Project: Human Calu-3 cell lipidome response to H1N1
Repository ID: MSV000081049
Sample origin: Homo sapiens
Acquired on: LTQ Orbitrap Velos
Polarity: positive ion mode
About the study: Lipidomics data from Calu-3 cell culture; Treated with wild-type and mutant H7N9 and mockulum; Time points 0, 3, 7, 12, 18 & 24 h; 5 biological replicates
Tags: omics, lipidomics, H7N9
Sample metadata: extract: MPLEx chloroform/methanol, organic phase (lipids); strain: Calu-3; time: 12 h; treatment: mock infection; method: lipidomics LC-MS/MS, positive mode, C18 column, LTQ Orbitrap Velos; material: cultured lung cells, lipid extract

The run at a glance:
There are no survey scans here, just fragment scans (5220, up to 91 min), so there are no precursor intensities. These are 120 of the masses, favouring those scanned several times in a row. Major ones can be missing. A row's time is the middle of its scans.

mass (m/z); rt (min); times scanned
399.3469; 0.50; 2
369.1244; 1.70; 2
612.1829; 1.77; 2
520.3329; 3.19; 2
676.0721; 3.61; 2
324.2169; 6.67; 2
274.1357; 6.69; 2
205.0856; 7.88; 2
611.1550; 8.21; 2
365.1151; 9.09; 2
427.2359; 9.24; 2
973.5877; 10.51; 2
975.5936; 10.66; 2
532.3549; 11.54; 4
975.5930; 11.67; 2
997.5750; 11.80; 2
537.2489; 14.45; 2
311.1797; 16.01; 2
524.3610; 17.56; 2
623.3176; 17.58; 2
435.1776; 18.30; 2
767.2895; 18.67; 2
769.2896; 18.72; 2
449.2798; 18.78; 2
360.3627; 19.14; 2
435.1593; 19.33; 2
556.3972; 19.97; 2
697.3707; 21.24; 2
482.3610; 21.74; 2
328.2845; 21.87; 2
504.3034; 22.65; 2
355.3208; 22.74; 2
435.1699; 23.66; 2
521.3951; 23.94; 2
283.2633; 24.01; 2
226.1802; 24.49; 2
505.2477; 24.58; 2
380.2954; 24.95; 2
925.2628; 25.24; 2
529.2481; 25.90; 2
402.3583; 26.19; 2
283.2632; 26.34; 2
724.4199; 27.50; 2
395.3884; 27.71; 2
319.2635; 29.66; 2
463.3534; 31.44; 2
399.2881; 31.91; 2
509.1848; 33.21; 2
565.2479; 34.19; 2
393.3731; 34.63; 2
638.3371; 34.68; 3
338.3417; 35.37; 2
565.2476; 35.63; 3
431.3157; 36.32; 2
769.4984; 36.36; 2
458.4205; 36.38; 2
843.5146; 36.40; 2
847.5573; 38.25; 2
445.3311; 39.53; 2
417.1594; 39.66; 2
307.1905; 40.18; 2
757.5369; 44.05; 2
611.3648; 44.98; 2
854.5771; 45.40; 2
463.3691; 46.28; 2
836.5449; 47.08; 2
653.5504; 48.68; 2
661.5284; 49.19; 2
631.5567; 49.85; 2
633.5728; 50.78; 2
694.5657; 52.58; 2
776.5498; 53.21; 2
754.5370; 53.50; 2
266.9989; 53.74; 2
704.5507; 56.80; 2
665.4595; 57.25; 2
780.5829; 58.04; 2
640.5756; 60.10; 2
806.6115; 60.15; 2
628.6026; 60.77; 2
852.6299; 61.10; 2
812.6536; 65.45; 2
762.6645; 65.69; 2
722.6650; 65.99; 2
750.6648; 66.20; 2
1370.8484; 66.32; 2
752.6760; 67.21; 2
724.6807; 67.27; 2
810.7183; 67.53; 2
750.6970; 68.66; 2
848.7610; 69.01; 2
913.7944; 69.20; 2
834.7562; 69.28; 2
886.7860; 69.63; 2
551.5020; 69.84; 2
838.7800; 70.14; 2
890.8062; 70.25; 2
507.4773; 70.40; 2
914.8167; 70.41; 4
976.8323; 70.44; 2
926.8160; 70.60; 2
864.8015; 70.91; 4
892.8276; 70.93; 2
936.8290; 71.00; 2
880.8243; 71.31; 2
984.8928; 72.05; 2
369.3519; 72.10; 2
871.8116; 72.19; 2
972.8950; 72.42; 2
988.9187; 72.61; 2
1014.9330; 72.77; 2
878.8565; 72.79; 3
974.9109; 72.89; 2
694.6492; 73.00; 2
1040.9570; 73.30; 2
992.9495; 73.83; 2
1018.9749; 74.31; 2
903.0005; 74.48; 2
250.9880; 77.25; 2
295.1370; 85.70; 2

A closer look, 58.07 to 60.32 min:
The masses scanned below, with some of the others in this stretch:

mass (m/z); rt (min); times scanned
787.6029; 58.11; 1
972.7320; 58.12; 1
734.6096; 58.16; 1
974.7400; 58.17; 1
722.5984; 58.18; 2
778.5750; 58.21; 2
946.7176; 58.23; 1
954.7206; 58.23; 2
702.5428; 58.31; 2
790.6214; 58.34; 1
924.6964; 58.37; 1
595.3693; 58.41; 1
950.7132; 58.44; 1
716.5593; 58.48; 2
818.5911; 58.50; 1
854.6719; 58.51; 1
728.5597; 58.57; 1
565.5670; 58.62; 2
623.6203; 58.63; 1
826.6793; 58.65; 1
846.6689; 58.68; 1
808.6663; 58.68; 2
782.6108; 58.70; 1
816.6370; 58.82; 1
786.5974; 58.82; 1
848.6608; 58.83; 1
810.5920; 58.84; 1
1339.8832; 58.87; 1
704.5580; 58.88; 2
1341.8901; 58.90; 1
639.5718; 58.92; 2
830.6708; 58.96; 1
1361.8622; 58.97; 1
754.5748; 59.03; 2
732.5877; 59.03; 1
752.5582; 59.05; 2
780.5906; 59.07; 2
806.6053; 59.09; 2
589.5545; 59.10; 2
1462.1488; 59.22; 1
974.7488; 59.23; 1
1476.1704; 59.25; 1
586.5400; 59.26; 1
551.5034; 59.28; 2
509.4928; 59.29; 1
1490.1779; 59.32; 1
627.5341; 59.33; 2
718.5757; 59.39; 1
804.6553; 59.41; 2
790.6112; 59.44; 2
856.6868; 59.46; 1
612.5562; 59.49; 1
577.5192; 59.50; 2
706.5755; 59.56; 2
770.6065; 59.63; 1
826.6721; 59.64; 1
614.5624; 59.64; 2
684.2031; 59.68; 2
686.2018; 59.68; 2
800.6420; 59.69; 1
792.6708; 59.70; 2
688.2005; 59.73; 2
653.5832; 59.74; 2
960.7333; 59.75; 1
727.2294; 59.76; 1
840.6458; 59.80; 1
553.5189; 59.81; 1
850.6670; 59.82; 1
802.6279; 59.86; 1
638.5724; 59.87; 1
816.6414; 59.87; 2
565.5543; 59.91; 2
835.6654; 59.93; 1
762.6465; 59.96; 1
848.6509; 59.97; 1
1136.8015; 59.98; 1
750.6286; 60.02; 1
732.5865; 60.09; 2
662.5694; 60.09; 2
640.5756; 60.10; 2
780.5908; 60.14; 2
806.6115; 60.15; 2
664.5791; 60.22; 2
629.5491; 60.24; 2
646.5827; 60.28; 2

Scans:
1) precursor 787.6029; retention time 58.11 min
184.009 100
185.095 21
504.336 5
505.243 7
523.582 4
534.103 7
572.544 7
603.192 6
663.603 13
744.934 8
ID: Tentative composition C44H85NO8P+. What was isolated is the M+1 isotope of that ion.

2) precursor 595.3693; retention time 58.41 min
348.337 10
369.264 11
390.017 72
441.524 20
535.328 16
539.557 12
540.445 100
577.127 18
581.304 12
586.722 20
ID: The ion is C40H52O2P+. This scan alone may not settle the call.

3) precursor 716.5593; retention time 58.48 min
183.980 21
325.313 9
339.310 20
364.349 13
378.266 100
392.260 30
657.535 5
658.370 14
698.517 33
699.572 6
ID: The ion is C40H79NO7P+. This scan alone may not settle the call.

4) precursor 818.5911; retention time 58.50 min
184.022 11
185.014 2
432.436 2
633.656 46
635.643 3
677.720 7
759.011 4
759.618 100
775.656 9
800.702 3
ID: Tentative composition C44H85NO10P+. This scan alone may not settle the call.

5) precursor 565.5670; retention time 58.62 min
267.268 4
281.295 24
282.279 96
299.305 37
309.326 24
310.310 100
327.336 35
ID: Tentatively N-[2-(hexadecanoylamino)ethyl]octadecanamide, CCCCCCCCCCCCCCCCCC(=O)NCCNC(=O)CCCCCCCCCCCCCCC or a related isomer (C36H72N2O2, [M+H]+). (p = 0.52).
Peaks: 327.336 C20H43N2O+; 310.310 C20H40NO+; 309.326 C20H41N2+; 299.305 C18H39N2O+; 282.279 C18H36NO+; 281.295 C18H37N2+
Possible structures for C36H72N2O2 [M+H]+ (probability): N-[2-(hexadecanoylamino)ethyl]octadecanamide, CCCCCCCCCCCCCCCCCC(=O)NCCNC(=O)CCCCCCCCCCCCCCC: 44%; other: 56%

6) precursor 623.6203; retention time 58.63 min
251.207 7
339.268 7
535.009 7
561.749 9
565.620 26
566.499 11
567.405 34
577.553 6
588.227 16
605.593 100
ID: Likely inorganic or metal-containing ion. This scan alone may not settle the call. (p = 0.78)

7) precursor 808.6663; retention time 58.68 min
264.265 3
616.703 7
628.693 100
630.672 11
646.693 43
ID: The ion is C48H90NO8+. This scan alone may not settle the call.

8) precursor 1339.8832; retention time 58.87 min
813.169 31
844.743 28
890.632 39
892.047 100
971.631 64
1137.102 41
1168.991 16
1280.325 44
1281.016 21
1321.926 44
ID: Tentative composition C68H127N2O23+. Another ion of the same compound would help confirm this.

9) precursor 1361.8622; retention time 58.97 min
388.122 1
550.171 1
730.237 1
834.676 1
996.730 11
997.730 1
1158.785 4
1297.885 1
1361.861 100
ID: Ion C68H126N2NaO23+, likely [M+Na]+ of C68H126N2O23; structure open. (p = 0.84).
Peaks: 1361.861 C68H126N2NaO23+ (precursor); 1158.785 C60H113NNaO18+
Possible structures for C68H126N2O23 [M+Na]+ (probability): Gb4Cer d18:1/24:0, CCCCCCCCCCCCCC=CC(O)C(COC1OC(CO)C(OC2OC(CO)C(OC3OC(CO)C(O)C(OC4OC(CO)C(O)C(O)C4NC(C)=O)C3O)C(O)C2O)C(O)C1O)NC(=O)CCCCCCCCCCCCCCCCCCCCCCC: 12%; other: 88%

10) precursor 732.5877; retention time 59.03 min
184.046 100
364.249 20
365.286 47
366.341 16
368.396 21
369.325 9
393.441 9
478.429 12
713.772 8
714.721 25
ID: Tentative composition C41H83NO7P+. This scan alone may not settle the call.

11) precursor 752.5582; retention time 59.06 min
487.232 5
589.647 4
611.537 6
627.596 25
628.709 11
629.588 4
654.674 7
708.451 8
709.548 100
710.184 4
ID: Tentative composition C43H79NO7P+.

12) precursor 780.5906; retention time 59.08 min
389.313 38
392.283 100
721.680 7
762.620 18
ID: Tentative composition C45H83NO7P+. (p = 0.83)

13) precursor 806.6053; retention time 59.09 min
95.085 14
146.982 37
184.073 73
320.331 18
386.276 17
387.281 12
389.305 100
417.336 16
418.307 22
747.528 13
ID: Tentative composition C47H85NO7P+. (p = 0.80).
Peaks: 418.307 C22H45NO4P+; 417.336 C27H45O3+; 389.305 C25H41O3+; 320.331 C22H42N+; 184.073 C5H15NO4P+; 95.085 C7H11+

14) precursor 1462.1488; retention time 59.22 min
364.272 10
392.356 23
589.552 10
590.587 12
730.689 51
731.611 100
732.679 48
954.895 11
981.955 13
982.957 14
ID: Tentative composition C80H164N2NaO14P2+. Another ion of the same compound would help confirm this. Much of the strong signal is not assigned to this ion.

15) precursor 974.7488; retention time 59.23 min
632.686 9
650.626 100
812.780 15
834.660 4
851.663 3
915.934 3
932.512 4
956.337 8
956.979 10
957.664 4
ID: The ion is C54H104NO13+. This scan alone may not settle the call.

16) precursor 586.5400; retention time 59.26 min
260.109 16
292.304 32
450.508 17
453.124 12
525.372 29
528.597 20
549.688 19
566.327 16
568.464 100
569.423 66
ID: Tentative composition C35H72NO5+.

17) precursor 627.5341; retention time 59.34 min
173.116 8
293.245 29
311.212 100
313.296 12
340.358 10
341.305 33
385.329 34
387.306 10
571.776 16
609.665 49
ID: The ion is C41H71O4+. This scan alone may not settle the call.

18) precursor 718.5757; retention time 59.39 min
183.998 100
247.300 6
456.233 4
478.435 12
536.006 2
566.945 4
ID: Tentative composition C40H81NO7P+. This scan alone may not settle the call. Much of the strong signal is not assigned to this ion.

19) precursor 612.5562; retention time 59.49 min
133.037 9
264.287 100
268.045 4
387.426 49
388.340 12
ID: Tentative composition C37H74NO5+.

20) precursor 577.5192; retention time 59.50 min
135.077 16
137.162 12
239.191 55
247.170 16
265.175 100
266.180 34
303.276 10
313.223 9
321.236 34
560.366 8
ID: The ion is C37H69O4+. This scan alone may not settle the call.

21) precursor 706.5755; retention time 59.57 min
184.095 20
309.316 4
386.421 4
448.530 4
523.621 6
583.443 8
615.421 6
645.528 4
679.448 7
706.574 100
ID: The ion is C39H81NO7P+. This scan alone may not settle the call.

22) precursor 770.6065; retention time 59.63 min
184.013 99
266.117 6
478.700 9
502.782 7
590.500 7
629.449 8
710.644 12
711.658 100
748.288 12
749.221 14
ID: Tentative composition C44H85NO7P+.

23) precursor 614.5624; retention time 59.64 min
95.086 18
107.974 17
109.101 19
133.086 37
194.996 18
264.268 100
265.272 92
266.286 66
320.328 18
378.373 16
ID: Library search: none. No confident formula. Small ions: 133.086 C6H13O3+, 109.101 C8H13+, 95.086 C7H11+. Possible markers: 133.086 (polyethylene glycol unit).

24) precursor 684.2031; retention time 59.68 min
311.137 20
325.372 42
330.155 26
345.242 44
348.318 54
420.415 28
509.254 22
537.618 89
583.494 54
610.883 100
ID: Likely siloxane background ion. This scan alone may not settle the call. (p = 0.93)

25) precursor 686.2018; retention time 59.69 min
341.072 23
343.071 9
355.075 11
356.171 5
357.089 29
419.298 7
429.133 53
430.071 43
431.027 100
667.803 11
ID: Likely siloxane background ion. This scan alone may not settle the call. (p = 0.93)

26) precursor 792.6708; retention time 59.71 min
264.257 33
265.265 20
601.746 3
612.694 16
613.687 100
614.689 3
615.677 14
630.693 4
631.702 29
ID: The ion is C48H90NO7+. This scan alone may not settle the call. Much of the strong signal is not assigned to this ion.

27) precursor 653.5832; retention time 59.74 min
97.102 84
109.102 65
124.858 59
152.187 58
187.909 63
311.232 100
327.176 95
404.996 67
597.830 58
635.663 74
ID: Tentative composition C39H77N2O5+. Another ion of the same compound would help confirm this.

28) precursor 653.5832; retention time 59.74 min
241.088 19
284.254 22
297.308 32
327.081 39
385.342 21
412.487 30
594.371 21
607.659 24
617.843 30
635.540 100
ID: Tentative composition C39H77N2O5+. Another ion of the same compound would help confirm this.

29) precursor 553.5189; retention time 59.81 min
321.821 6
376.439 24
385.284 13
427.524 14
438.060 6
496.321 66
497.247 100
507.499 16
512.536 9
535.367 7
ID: Tentative composition C35H69O4+. This scan alone may not settle the call. Much of the strong signal is not assigned to this ion.

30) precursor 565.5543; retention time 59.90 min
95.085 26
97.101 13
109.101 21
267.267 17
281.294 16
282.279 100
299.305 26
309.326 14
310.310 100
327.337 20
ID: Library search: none. No confident formula. Small ions: 109.101 C8H13+, 97.101 C7H13+, 95.085 C7H11+.

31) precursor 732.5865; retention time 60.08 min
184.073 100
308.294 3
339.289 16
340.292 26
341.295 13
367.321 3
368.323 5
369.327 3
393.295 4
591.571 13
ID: Tentative composition C41H83NO7P+. (p = 0.81).
Peaks: 591.571 C39H75O3+; 339.289 C21H39O3+; 184.073 C5H15NO4P+

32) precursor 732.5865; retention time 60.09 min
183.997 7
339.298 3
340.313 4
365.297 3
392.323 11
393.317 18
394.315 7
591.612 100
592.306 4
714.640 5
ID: Tentative composition C41H83NO7P+. This scan alone may not settle the call.

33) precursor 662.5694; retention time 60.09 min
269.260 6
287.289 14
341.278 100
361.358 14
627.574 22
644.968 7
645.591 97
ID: The ion is C41H76NO5+. This scan alone may not settle the call. Much of the strong signal is not assigned to this ion.

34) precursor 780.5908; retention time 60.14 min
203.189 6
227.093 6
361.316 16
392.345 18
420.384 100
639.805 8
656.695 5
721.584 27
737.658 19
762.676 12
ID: Likely the lipid PE 40:3 (C45H84NO8P, [M+H-H2O]+). (p = 0.71).
Peaks: 420.384 C27H50NO2+

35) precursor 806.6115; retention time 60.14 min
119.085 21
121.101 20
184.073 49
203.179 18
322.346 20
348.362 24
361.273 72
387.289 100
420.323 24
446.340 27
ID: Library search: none. No confident formula. Small ions: 121.101 C9H13+, 119.085 C9H11+.

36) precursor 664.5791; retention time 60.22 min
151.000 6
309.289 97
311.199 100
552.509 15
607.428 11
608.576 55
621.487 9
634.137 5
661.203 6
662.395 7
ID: Tentative composition C41H76NO5+.

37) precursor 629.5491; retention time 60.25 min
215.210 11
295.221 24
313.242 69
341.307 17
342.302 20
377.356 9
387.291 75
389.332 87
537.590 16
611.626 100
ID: The ion is C41H73O4+. This scan alone may not settle the call. Much of the strong signal is not assigned to this ion.

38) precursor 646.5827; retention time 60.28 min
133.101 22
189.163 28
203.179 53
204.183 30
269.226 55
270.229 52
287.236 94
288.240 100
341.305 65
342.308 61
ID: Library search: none. No confident formula. Small ions: 133.101 C10H13+.

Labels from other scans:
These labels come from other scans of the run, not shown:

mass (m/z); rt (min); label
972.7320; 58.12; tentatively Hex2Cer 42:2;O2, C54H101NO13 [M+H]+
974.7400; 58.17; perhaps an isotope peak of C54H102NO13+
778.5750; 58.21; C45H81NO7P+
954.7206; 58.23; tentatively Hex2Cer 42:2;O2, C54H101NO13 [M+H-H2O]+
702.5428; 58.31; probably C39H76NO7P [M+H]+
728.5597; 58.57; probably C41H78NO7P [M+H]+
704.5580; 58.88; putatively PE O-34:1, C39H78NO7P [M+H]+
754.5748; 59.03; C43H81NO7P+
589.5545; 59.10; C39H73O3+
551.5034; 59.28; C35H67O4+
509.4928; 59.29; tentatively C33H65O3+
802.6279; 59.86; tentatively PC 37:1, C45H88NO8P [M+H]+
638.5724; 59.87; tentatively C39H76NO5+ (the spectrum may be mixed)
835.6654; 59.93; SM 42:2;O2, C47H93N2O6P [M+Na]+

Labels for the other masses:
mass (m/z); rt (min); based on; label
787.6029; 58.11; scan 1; perhaps an isotope peak of C44H85NO8P+
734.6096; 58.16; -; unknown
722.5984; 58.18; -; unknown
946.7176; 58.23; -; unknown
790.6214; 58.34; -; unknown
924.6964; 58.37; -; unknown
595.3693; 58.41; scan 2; probably C40H52O2P+
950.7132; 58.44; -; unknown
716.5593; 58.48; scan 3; probably C40H79NO7P+
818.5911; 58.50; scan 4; tentatively C44H85NO10P+
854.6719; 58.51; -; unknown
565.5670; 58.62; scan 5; tentatively N-[2-(hexadecanoylamino)ethyl]octadecanamide or an isomer, C36H72N2O2 [M+H]+, usually a lab contaminant
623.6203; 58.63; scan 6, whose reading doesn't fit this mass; unknown
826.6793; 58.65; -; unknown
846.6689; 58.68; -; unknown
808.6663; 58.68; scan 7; probably C48H90NO8+
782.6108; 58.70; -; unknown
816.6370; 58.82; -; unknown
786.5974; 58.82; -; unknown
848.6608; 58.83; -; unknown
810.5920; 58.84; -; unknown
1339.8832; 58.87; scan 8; tentatively C68H127N2O23+
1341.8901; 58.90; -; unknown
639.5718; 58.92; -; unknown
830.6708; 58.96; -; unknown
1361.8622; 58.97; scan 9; probably C68H126N2O23 [M+Na]+
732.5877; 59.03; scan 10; tentatively C41H83NO7P+
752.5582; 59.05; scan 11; tentatively C43H79NO7P+
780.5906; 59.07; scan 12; tentatively C45H83NO7P+
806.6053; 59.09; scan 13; tentatively C47H85NO7P+
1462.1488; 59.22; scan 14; tentatively C80H164N2NaO14P2+ (the spectrum may be mixed)
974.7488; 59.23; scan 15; probably C54H104NO13+
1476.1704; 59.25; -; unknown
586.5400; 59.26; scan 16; tentatively C35H72NO5+
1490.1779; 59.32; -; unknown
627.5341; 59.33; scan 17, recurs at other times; probably C41H71O4+ (perhaps background, or a peak's tail)
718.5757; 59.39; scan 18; tentatively C40H81NO7P+ (the spectrum may be mixed)
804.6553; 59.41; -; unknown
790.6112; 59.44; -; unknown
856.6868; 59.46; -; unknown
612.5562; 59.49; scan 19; tentatively C37H74NO5+
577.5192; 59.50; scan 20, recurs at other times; probably C37H69O4+ (perhaps background, or a peak's tail)
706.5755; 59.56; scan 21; probably C39H81NO7P+
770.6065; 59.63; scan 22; tentatively C44H85NO7P+
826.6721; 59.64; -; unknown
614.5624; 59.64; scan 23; unknown
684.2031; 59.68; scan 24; probably a siloxane background ion
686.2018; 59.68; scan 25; probably a siloxane background ion
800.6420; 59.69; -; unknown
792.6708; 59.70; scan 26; probably C48H90NO7+ (the spectrum may be mixed)
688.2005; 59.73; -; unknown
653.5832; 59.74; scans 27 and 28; tentatively C39H77N2O5+
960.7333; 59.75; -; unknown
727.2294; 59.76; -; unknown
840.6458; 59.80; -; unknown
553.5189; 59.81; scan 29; tentatively C35H69O4+ (the spectrum may be mixed)
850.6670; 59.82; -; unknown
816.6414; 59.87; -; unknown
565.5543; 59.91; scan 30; unknown
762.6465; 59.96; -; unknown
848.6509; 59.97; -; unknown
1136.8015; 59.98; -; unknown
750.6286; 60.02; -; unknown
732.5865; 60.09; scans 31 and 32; tentatively C41H83NO7P+
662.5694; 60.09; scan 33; probably C41H76NO5+ (the spectrum may be mixed)
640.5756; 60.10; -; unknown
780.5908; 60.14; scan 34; likely PE 40:3, C45H84NO8P [M+H-H2O]+
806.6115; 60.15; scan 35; unknown
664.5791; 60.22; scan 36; perhaps an isotope peak of C41H76NO5+
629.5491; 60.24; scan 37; probably C41H73O4+ (the spectrum may be mixed)
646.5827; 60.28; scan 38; unknown